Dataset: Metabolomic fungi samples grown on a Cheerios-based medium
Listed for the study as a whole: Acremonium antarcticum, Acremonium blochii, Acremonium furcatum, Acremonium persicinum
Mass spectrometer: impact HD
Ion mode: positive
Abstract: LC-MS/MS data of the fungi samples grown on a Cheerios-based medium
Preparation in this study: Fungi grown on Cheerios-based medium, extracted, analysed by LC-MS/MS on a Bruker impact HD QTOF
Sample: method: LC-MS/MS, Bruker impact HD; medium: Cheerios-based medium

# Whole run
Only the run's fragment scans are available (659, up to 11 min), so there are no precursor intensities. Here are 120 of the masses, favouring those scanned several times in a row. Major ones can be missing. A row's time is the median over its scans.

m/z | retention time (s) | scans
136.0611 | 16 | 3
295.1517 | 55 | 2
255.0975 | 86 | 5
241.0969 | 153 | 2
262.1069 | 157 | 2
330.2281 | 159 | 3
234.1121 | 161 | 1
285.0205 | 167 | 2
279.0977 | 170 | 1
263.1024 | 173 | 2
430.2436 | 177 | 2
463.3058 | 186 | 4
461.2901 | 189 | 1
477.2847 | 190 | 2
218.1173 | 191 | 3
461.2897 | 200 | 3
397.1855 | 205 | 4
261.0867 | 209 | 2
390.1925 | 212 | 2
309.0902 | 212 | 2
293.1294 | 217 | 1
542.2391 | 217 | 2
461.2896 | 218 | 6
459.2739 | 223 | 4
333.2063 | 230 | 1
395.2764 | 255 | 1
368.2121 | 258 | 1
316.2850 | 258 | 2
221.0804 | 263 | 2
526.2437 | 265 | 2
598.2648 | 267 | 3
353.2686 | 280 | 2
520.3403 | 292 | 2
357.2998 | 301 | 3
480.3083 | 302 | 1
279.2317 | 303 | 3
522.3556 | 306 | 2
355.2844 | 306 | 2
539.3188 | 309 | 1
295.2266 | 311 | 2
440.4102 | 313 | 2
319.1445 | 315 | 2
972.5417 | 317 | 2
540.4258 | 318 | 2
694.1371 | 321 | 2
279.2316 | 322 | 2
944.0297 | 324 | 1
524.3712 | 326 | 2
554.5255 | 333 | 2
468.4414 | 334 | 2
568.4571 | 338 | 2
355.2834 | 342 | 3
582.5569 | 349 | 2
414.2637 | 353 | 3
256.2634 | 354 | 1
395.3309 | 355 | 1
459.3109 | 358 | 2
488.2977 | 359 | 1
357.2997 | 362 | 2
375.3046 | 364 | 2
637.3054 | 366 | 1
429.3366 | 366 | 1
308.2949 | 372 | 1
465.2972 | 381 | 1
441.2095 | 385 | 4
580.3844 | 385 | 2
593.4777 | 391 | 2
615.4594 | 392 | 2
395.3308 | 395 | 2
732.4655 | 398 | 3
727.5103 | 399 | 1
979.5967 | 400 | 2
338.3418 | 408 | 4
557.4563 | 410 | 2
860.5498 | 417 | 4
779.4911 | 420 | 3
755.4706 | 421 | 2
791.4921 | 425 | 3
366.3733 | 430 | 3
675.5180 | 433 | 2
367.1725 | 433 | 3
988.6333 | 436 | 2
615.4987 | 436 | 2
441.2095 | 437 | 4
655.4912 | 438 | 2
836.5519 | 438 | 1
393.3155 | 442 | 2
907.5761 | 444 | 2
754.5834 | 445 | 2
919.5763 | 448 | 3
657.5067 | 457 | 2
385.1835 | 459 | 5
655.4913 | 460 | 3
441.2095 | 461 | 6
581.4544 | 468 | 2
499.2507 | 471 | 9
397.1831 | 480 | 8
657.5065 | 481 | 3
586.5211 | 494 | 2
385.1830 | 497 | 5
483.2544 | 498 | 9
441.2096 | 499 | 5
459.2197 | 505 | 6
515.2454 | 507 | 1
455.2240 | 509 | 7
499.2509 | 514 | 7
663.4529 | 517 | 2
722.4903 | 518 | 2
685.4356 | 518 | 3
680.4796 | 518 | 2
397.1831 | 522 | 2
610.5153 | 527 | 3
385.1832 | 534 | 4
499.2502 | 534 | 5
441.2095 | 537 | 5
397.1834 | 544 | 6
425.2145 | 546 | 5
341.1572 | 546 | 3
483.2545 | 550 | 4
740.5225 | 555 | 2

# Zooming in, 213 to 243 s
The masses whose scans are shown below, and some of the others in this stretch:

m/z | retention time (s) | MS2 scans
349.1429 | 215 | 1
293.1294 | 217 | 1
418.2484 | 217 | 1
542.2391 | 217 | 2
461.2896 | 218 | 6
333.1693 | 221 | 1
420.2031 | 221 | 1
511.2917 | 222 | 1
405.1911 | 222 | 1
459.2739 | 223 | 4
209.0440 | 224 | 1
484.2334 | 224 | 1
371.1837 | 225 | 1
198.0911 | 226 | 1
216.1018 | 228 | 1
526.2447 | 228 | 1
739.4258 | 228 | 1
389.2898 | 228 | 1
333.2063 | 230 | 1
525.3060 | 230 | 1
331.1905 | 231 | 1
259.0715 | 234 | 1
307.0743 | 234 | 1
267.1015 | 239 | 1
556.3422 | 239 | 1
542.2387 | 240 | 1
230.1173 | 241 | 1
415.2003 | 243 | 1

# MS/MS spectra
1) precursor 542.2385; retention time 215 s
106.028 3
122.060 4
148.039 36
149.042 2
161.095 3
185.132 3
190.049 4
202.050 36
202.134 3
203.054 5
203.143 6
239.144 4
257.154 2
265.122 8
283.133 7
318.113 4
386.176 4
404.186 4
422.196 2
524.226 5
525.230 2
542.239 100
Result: C29H35NO9, [M+H]+: 7-deacetylpyripyropene A or an isomer (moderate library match). CC(=O)OCC1(C)C(OC(C)=O)CCC2(C)C1CC(O)C1(C)Oc3cc(-c4cccnc4)oc(=O)c3C(O)C21.
Peaks: m/z 542.239 C29H36NO9+ (precursor); m/z 524.226 C29H34NO8+; m/z 404.186 C25H26NO4+; m/z 283.133 C18H19O3+; m/z 265.122 C18H17O2+; m/z 203.143 C14H19O+; m/z 202.050 C11H8NO3+; m/z 190.049 C10H8NO3+; m/z 185.132 C14H17+; m/z 161.095 C11H13O+; m/z 148.039 C8H6NO2+; m/z 122.060 C7H8NO+; m/z 106.028 C6H4NO+

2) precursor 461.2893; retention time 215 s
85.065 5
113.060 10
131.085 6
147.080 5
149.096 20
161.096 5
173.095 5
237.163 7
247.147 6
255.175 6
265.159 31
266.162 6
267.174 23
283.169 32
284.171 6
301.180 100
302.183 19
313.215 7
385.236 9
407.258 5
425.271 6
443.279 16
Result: Composition C27H41O6+; not identified further. Confidence 1.00.
Peaks: m/z 443.279 C27H39O5+; m/z 407.258 C27H35O3+; m/z 385.236 C24H33O4+; m/z 313.215 C21H29O2+; m/z 301.180 C19H25O3+; m/z 283.169 C19H23O2+; m/z 267.174 C19H23O+; m/z 247.147 C19H19+; m/z 237.163 C18H21+; m/z 173.095 C12H13O+; m/z 161.096 C11H13O+; m/z 149.096 C10H13O+; m/z 147.080 C10H11O+; m/z 131.085 C10H11+; m/z 113.060 C6H9O2+; m/z 85.065 C5H9O+

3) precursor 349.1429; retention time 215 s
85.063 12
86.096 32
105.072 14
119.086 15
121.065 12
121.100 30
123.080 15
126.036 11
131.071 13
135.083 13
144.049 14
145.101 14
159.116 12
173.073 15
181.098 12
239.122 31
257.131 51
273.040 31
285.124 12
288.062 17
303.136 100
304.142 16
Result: Mass differences fit CH2O2 to 303.136. Low-mass fragments fit 159.116 C12H15+, 145.101 C11H13+, 86.096 C5H12N+. No formula scored well. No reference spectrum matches.

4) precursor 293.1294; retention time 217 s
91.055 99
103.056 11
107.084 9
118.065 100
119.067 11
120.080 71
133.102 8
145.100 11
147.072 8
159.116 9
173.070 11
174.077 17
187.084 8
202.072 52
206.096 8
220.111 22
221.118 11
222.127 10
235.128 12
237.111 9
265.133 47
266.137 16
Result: [M+H]+ of C18H16N2O2; best candidate, uncertain: 3-benzyl-6-(phenylmethylidene)piperazine-2,5-dione, O=C1NC(Cc2ccccc2)C(=O)NC1=Cc1ccccc1. Confidence 0.54.
Candidates for C18H16N2O2 [M+H]+, with the chance of each: 3-benzyl-6-(phenylmethylidene)piperazine-2,5-dione, O=C1NC(Cc2ccccc2)C(=O)NC1=Cc1ccccc1 (54%); not listed (46%)
Peaks: m/z 265.133 C17H17N2O+; m/z 222.127 C16H16N+; m/z 220.111 C16H14N+; m/z 206.096 C15H12N+; m/z 202.072 C11H10N2O2+•; m/z 174.077 C10H10N2O+•; m/z 173.070 C10H9N2O+; m/z 145.100 C11H13+; m/z 120.080 C8H10N+; m/z 118.065 C8H8N+; m/z 107.084 C8H11+; m/z 91.055 C7H7+

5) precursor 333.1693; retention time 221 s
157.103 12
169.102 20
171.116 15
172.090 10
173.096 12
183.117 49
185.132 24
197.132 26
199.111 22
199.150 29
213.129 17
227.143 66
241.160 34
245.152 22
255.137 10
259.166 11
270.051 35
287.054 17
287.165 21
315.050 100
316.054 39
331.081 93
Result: C19H25O5+; most likely C19H24O5 as [M+H]+. No structure assigned.

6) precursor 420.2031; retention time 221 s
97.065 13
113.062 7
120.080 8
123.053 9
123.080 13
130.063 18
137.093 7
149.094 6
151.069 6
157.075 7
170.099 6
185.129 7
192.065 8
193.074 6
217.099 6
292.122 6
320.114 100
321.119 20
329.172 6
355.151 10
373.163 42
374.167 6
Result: Low-mass fragments fit 157.075 C10H9N2+, 120.080 C8H10N+, 97.065 C6H9O+. No formula scored well. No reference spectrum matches.

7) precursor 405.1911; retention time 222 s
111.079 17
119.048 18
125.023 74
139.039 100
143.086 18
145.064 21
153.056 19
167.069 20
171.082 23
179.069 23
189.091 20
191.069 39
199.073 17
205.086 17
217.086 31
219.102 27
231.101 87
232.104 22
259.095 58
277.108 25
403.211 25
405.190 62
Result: C22H29O7+; most likely C22H28O7 as [M+H]+. No structure assigned. Confidence 0.90. Class: Furofurans.
Candidates for C22H28O7 [M+H]+, with the chance of each: Asteltoxin C, COc1cc(=O)oc(C=CC=CC=CC2OC3OC(C)C(C)(O)C3(C)C2O)c1C (12%); not listed (88%)
Peaks: m/z 405.190 C22H29O7+ (precursor); m/z 259.095 C15H15O4+; m/z 231.101 C14H15O3+; m/z 191.069 C11H11O3+; m/z 189.091 C12H13O2+; m/z 179.069 C10H11O3+; m/z 167.069 C9H11O3+; m/z 145.064 C10H9O+; m/z 139.039 C7H7O3+; m/z 125.023 C6H5O3+; m/z 119.048 C8H7O+; m/z 111.079 C7H11O+

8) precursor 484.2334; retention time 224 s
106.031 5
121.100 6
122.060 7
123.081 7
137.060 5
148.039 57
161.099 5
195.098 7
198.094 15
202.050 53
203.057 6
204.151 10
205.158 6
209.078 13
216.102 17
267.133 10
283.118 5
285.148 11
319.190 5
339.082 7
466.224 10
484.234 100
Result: Low-mass fragments fit 122.060 C7H8NO+, 121.100 C9H13+. No formula scored well. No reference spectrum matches.

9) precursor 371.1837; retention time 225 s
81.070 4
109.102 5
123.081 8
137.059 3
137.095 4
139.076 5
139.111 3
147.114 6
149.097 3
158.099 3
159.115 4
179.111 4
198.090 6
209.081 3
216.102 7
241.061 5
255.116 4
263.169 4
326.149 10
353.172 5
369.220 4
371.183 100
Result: Mass differences fit H2O to 353.172. Low-mass fragments fit 137.095 C9H13O+, 137.059 C8H9O2+, 81.070 C6H9+. No formula scored well. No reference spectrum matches.

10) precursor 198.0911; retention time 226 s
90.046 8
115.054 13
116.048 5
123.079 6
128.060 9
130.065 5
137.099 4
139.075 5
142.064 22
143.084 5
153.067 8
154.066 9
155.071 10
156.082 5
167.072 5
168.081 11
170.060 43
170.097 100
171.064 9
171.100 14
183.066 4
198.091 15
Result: C13H12NO+; most likely C13H11NO as [M+H]+. No structure assigned.

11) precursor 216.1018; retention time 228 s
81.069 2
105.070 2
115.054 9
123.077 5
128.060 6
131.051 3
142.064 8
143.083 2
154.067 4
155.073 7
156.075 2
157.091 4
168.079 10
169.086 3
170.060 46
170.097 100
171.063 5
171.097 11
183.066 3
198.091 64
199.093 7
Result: Composition C13H14NO2+; not identified further. Confidence 0.99.
Peaks: m/z 198.091 C13H12NO+; m/z 170.097 C12H12N+; m/z 170.060 C11H8NO+; m/z 168.079 C12H10N+; m/z 142.064 C10H8N+; m/z 115.054 C9H7+

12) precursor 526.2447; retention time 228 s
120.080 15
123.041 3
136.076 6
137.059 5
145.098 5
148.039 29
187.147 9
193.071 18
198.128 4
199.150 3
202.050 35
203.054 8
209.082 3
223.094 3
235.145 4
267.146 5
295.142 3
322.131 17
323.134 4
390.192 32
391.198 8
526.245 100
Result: Low-mass fragments fit 136.076 C8H10NO+, 120.080 C8H10N+. No formula scored well. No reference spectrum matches.

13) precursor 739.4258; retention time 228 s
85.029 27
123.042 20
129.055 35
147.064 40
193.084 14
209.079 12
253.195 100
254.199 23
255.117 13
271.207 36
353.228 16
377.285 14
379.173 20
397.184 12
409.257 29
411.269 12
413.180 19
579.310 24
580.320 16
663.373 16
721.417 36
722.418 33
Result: Composition C39H63O13+; not identified further. Confidence 0.97. Class: Steroids and steroid derivatives.
Candidates for C39H62O13 [M+H]+, with the chance of each: CC1OC(OC2C(OC3CCC4(C)C(=CCC5C4CCC4(C)C5CC5OC6(CCC(C)(CO)O6)C(C)C54)C3)OC(CO)C(O)C2O)C(O)C(O)C1O (7%); CC1OC(OC2C(OC3CCC4(C)C(=CCC5C4CCC4(C)C5CC5OC6(CCC(CO)CO6)C(C)C54)C3)OC(CO)C(O)C2O)C(O)C(O)C1O (6%); not listed (87%)
Peaks: m/z 722.418 C39H62O12+•; m/z 663.373 C36H55O11+; m/z 580.320 C31H48O10+•; m/z 413.180 C20H29O9+; m/z 409.257 C23H37O6+; m/z 397.184 C20H29O8+; m/z 379.173 C20H27O7+; m/z 253.195 C19H25+; m/z 147.064 C6H11O4+; m/z 129.055 C6H9O3+; m/z 85.029 C4H5O2+

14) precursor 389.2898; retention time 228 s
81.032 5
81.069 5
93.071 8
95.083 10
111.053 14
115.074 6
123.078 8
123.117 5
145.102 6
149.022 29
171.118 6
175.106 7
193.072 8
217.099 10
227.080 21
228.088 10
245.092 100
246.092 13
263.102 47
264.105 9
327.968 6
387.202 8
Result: Low-mass fragments fit 81.069 C6H9+. No formula scored well. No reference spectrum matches.

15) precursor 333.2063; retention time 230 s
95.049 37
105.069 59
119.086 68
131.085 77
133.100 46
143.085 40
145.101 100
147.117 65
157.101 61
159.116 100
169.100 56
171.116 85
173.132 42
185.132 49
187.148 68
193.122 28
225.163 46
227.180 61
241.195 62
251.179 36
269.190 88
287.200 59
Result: C20H29O4+; most likely C20H28O4 as [M+H]+. No structure assigned. Confidence 0.89.
Peaks: m/z 287.200 C19H27O2+; m/z 251.179 C19H23+; m/z 241.195 C18H25+; m/z 225.163 C17H21+; m/z 193.122 C12H17O2+; m/z 187.148 C14H19+; m/z 185.132 C14H17+; m/z 173.132 C13H17+; m/z 171.116 C13H15+; m/z 169.100 C13H13+; m/z 159.116 C12H15+; m/z 157.101 C12H13+; m/z 147.117 C11H15+; m/z 145.101 C11H13+; m/z 143.085 C11H11+; m/z 133.100 C10H13+; m/z 131.085 C10H11+; m/z 119.086 C9H11+; m/z 105.069 C8H9+; m/z 95.049 C6H7O+

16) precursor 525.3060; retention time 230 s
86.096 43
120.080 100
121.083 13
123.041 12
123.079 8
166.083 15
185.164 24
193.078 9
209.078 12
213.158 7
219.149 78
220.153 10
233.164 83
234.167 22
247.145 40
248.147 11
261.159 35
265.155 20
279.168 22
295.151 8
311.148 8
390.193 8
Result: C29H41N4O5+; most likely C29H40N4O5 as [M+H]+. No structure assigned. Confidence 0.95.
Peaks: m/z 311.148 C17H19N4O2+; m/z 265.155 C14H21N2O3+; m/z 261.159 C15H21N2O2+; m/z 233.164 C14H21N2O+; m/z 219.149 C13H19N2O+; m/z 185.164 C10H21N2O+; m/z 120.080 C8H10N+; m/z 86.096 C5H12N+

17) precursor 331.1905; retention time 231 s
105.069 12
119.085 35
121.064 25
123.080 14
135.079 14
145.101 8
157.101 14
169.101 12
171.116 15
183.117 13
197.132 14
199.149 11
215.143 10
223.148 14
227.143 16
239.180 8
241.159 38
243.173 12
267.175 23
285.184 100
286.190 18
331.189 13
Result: C20H27O4+; most likely C20H26O4 as [M+H]+. No structure assigned. Confidence 0.84.
Peaks: m/z 331.189 C20H27O4+ (precursor); m/z 285.184 C19H25O2+; m/z 243.173 C17H23O+; m/z 197.132 C15H17+; m/z 183.117 C14H15+; m/z 171.116 C13H15+; m/z 169.101 C13H13+; m/z 157.101 C12H13+; m/z 145.101 C11H13+; m/z 135.079 C9H11O+; m/z 121.064 C8H9O+; m/z 119.085 C9H11+; m/z 105.069 C8H9+

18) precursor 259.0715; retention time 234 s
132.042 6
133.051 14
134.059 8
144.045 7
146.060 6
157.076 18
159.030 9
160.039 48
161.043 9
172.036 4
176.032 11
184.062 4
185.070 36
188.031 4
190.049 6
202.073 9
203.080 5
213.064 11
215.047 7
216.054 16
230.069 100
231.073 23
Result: C13H11N2O4+; most likely C13H10N2O4 as [M+H]+. No structure assigned.

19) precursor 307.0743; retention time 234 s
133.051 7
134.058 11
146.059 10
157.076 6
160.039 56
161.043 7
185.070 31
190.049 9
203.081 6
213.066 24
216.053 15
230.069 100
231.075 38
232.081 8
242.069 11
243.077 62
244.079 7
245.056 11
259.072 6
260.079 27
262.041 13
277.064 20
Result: No formula scored well. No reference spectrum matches.

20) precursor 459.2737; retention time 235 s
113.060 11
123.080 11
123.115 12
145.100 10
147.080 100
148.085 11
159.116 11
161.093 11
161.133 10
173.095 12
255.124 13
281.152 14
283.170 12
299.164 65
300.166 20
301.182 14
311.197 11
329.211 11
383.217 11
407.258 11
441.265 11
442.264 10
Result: Tentative composition C27H39O6+. Confidence 0.87.
Peaks: m/z 299.164 C19H23O3+; m/z 281.152 C19H21O2+; m/z 173.095 C12H13O+; m/z 159.116 C12H15+; m/z 147.080 C10H11O+; m/z 145.100 C11H13+; m/z 123.115 C9H15+; m/z 113.060 C6H9O2+

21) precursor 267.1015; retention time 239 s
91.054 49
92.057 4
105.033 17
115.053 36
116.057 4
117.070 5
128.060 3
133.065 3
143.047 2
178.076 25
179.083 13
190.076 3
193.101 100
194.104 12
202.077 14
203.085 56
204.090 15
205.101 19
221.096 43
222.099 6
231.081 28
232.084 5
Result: Composition C17H15O3+; not identified further. Confidence 1.00.
Peaks: m/z 205.101 C16H13+; m/z 203.085 C16H11+; m/z 202.077 C16H10+•; m/z 193.101 C15H13+; m/z 178.076 C14H10+•; m/z 117.070 C9H9+; m/z 115.053 C9H7+; m/z 105.033 C7H5O+; m/z 91.054 C7H7+

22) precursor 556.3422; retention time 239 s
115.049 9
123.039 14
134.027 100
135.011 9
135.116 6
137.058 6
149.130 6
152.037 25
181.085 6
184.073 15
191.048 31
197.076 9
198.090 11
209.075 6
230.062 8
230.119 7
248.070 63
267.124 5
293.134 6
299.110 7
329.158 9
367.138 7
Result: Low-mass fragments fit 135.116 C10H15+, 115.049 C4H7N2O2+. No formula scored well. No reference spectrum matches.

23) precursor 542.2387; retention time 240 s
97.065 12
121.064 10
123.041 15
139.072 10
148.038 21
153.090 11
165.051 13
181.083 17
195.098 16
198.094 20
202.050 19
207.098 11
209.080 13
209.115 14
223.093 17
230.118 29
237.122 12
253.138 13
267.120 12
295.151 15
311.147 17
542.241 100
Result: Low-mass fragments fit 121.064 C8H9O+, 97.065 C6H9O+. No formula scored well. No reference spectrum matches.

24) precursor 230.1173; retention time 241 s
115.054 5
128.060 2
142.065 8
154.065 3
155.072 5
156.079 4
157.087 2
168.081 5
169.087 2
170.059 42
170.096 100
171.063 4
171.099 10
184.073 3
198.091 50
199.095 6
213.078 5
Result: Composition C14H16NO2+; not identified further. Confidence 0.99.
Peaks: m/z 198.091 C13H12NO+; m/z 170.096 C12H12N+; m/z 170.059 C11H8NO+; m/z 168.081 C12H10N+; m/z 142.065 C10H8N+; m/z 115.054 C9H7+

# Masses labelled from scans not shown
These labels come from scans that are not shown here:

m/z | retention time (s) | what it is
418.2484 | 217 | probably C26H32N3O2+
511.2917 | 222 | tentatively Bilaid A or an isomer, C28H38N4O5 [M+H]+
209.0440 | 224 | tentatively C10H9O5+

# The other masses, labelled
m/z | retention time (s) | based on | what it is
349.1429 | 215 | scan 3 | unknown
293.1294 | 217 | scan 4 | tentatively 3-benzyl-6-(phenylmethylidene)piperazine-2,5-dione, C18H16N2O2 [M+H]+
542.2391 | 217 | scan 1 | tentatively 7-deacetylpyripyropene A or an isomer, C29H35NO9 [M+H]+
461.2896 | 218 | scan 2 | C27H41O6+
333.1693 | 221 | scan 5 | probably C19H24O5 [M+H]+
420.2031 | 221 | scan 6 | unknown
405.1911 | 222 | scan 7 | probably C22H28O7 [M+H]+
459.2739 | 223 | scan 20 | tentatively C27H39O6+
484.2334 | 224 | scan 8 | unknown
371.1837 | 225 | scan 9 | unknown
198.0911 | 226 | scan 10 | probably C13H11NO [M+H]+
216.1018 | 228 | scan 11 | C13H14NO2+
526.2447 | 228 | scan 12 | unknown
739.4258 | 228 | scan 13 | C39H63O13+
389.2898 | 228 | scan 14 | unknown
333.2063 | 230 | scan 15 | probably C20H28O4 [M+H]+
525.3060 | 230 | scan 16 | probably C29H40N4O5 [M+H]+
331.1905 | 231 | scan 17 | probably C20H26O4 [M+H]+
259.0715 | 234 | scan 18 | probably C13H10N2O4 [M+H]+
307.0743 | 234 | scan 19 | unknown
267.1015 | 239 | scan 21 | C17H15O3+
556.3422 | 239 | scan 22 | unknown
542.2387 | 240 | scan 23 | unknown
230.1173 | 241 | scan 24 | C14H16NO2+
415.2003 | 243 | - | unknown